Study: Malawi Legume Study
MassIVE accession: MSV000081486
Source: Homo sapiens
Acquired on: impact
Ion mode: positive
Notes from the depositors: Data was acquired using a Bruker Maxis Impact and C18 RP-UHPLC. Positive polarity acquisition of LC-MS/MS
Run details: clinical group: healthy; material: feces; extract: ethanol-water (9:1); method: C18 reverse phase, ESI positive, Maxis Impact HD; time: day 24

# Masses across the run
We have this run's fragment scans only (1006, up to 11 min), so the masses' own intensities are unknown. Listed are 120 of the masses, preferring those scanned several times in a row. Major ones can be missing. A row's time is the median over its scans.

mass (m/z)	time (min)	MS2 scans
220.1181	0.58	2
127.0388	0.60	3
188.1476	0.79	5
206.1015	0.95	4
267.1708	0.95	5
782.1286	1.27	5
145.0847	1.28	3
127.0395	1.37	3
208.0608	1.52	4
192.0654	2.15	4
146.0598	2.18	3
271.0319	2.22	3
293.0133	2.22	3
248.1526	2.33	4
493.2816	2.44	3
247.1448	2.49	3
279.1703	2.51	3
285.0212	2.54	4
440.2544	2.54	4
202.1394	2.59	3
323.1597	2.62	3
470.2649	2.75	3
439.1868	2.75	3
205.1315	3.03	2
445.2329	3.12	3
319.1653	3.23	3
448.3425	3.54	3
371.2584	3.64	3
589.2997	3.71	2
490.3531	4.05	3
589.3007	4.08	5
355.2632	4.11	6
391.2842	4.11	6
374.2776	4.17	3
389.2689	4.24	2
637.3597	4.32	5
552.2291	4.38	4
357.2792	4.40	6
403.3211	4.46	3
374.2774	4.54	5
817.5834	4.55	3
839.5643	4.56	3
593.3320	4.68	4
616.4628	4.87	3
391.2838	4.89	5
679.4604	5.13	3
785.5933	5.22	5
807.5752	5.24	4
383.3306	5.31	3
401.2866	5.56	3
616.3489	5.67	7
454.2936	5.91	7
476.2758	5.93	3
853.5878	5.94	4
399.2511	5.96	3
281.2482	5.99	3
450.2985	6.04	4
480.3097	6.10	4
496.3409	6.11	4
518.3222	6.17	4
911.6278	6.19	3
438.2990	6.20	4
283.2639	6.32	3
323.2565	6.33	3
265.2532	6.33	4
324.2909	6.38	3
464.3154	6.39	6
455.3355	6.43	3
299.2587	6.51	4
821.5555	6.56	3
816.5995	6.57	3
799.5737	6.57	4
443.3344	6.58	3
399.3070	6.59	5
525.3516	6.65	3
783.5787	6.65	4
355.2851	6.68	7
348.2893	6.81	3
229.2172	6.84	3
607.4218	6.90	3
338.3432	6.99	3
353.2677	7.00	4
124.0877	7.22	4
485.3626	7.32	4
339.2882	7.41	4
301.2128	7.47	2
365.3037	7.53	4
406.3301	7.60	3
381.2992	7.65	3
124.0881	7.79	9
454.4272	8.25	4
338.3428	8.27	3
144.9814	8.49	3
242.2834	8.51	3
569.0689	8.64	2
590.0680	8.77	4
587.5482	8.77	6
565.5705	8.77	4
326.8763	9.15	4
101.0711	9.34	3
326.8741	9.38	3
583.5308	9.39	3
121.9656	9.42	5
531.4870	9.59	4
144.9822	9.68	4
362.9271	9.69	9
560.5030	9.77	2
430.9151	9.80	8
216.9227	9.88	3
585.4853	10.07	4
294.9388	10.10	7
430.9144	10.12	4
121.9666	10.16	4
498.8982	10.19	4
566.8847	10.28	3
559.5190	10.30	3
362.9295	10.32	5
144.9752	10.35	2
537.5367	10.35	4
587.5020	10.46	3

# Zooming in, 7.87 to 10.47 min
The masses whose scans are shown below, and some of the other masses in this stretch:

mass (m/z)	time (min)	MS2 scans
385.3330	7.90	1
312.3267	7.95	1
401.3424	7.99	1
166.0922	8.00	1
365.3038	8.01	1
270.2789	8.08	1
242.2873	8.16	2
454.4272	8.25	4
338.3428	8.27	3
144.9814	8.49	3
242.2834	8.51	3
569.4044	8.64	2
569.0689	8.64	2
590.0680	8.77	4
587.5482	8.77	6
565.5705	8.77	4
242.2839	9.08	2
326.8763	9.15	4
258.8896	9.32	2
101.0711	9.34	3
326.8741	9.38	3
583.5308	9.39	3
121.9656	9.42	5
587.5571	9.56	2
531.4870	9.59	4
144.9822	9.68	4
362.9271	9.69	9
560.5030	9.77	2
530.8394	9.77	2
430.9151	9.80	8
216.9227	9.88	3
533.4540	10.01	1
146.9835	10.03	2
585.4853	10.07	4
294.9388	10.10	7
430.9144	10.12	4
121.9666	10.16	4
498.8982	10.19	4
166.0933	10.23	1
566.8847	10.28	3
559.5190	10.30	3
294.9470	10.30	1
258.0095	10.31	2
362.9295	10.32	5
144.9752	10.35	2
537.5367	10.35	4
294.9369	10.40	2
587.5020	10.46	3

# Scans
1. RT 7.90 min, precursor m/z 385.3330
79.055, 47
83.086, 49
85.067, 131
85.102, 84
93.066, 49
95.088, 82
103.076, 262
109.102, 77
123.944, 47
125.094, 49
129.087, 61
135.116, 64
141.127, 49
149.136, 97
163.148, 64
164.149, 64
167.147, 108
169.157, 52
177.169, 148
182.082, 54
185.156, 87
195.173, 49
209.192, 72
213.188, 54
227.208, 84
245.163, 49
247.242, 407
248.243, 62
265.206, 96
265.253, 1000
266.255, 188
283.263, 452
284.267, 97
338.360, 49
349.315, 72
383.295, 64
Tentative composition C23H45O4+. A better scan would help confirm this. Confidence 0.78.
Assigned peaks: 79.055: C6H7+; 83.086: C6H11+; 85.102: C6H13+; 103.076: C5H11O2+; 109.102: C8H13+; 141.127: C9H17O+; 163.148: C12H19+; 195.173: C13H23O+ (C10H22O3 lost); 209.192: C14H25O+ (C9H20O3 lost); 265.253: C18H33O+ (C5H12O3 lost); 283.263: C18H35O2+ (C5H10O2 lost)
Ranked candidates for C23H44O4 [M+H]+: 12-(oxan-2-yloxy)octadecanoic acid, CCCCCCC(CCCCCCCCCCC(=O)O)OC1CCCCO1, p=10%; 12-pentanoyloxyoctadecanoic acid, CCCCCCC(CCCCCCCCCCC(=O)O)OC(=O)CCCC, p=4%; something else, p=86%

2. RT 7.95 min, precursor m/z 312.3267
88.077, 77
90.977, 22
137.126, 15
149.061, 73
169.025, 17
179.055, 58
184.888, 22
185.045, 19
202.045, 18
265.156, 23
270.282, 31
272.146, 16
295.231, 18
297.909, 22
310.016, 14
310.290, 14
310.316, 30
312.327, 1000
Tentative composition C20H42NO+.

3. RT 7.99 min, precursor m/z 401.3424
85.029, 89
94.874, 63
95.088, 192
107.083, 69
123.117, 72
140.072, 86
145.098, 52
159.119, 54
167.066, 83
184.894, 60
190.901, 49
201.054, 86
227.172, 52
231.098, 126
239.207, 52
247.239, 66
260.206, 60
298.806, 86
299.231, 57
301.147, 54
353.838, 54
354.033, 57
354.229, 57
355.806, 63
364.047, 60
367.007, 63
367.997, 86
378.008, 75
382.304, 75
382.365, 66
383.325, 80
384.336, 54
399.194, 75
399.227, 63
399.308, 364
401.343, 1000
Tentative composition C27H45O2+.

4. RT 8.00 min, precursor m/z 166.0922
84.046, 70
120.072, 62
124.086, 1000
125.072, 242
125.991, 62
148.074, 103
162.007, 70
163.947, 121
No confident match or formula.

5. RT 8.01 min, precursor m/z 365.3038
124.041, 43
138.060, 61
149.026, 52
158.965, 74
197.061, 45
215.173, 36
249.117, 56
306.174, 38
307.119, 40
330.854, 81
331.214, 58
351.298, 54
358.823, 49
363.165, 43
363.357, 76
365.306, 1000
Tentative composition C21H42NaO3+. Another ion of the same compound would help confirm this.

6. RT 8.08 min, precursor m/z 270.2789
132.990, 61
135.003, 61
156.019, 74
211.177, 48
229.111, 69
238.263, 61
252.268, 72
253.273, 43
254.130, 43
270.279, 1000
Tentative composition C17H36NO+.

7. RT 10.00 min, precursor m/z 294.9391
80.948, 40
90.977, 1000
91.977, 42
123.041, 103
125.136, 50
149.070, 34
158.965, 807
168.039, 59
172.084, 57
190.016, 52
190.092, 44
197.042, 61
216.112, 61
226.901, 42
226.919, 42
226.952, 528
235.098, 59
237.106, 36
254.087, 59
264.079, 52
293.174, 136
Reads as salt cluster ion. Confidence 0.97.

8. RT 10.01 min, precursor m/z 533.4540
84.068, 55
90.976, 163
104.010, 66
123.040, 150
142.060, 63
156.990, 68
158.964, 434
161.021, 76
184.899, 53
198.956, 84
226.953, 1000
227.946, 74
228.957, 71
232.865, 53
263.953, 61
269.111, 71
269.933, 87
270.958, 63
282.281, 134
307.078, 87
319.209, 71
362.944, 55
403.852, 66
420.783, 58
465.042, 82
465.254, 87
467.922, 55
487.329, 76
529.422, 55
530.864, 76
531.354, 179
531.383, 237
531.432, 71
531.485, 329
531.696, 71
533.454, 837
Composition C32H62NaO4+; not identified further. Another ion of the same compound would help confirm this. Some main peaks are unassigned, so the spectrum may be mixed.

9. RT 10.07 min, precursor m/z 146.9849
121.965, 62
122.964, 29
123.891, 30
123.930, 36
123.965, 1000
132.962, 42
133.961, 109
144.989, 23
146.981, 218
Reads as inorganic or metal-containing ion. Confidence 0.80.

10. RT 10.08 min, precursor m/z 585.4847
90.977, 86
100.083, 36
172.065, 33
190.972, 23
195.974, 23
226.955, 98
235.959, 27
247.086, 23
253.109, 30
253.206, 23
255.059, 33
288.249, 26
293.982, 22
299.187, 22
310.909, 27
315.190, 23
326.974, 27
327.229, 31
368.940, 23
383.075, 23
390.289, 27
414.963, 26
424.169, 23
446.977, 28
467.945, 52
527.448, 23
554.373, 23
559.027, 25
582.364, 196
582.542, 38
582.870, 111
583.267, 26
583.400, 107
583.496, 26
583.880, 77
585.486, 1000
Tentative composition C36H66NaO4+. A better scan would help confirm this.

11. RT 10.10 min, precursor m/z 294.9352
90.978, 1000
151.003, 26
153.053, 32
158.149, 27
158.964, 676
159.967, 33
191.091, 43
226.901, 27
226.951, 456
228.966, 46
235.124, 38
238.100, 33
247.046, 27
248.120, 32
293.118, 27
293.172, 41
Reads as inorganic or metal-containing ion. Confidence 0.80.

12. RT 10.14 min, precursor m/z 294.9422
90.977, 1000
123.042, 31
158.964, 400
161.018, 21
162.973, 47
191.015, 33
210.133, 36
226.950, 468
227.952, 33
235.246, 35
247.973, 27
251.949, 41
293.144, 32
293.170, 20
Reads as salt cluster ion. Confidence 0.80.

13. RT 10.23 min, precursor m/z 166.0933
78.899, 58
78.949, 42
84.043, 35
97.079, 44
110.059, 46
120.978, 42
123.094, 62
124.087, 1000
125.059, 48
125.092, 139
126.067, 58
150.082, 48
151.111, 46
Tentative composition C10H13O2+. The selected precursor is its M+1 isotope peak.

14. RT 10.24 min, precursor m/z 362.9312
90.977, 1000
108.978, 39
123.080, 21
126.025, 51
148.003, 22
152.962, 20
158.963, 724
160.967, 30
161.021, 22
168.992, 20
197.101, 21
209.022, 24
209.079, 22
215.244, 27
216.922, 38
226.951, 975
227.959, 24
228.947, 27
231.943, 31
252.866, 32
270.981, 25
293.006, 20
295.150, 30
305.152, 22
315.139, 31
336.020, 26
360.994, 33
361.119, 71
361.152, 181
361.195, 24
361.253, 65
Likely salt cluster ion: C2H9O10SNa6+. Confidence 0.97.

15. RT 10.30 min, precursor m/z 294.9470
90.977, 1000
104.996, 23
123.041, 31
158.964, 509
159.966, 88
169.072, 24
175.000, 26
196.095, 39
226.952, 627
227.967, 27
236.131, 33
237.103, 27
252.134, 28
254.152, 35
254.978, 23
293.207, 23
Reads as inorganic or metal-containing ion. Confidence 0.80.

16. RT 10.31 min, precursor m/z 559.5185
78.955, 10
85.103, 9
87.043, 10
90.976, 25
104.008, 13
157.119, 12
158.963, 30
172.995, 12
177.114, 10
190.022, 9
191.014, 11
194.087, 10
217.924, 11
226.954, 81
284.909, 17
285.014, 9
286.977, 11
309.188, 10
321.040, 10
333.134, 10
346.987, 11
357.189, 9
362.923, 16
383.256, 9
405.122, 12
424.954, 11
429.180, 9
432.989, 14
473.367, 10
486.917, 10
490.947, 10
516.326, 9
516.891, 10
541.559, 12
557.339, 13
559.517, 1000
Tentative composition C34H68N2NaO2+. Another ion of the same compound would help confirm this.

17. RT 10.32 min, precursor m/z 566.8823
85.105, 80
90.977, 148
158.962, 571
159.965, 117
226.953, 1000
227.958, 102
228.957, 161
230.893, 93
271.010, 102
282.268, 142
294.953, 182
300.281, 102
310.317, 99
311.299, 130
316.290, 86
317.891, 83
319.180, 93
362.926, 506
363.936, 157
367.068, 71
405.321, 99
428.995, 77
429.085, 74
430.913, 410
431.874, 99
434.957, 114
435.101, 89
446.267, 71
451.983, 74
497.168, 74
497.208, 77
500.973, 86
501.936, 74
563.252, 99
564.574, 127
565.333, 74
Reads as inorganic or metal-containing ion. A better scan would help confirm this. Confidence 0.68.

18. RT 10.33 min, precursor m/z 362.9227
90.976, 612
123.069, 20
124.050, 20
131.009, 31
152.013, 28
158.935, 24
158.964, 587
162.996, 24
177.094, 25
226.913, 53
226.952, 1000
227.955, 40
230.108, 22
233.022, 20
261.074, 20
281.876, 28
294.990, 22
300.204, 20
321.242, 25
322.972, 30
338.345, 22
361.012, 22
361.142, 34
Reads as salt cluster ion. Confidence 0.80.

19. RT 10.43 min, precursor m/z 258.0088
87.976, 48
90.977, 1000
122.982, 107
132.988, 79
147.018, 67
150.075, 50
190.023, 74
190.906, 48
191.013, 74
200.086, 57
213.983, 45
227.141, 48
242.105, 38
Reads as inorganic or metal-containing ion. A better scan would help confirm this. Confidence 0.73.

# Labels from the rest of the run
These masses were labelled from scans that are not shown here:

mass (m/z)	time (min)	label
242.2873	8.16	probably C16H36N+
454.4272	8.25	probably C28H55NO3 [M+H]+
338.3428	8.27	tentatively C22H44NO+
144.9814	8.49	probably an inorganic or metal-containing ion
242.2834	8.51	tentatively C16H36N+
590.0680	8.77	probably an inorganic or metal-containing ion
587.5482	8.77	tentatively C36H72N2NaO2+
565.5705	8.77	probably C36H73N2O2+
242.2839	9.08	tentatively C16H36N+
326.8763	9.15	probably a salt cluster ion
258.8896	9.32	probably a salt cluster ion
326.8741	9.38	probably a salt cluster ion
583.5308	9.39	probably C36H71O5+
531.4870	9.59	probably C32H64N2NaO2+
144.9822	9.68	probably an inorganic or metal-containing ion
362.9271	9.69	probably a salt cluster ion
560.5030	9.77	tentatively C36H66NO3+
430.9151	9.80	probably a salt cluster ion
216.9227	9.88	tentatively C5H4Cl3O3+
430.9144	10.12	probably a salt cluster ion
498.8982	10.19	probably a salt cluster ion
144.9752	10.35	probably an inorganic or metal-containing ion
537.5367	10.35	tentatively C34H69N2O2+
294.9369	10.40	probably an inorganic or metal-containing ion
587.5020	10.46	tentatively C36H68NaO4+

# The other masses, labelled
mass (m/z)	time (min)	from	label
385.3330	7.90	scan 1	tentatively C23H45O4+
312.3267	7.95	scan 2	tentatively C20H42NO+
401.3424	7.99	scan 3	tentatively C27H45O2+
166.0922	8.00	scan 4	unknown
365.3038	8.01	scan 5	tentatively C21H42NaO3+
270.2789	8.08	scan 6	tentatively C17H36NO+
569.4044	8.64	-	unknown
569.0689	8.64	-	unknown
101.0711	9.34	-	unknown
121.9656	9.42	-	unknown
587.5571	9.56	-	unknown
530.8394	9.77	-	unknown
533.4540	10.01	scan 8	probably C32H62NaO4+ (the spectrum may be mixed)
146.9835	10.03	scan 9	probably an inorganic or metal-containing ion
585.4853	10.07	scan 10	tentatively C36H66NaO4+
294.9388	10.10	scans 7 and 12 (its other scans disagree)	probably a salt cluster ion
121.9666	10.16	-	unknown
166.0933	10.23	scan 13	perhaps an isotope peak of C10H13O2+
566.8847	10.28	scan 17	probably an inorganic or metal-containing ion
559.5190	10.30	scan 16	tentatively C34H68N2NaO2+
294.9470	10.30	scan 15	probably an inorganic or metal-containing ion
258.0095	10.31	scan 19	probably an inorganic or metal-containing ion
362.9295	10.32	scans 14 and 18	probably a salt cluster ion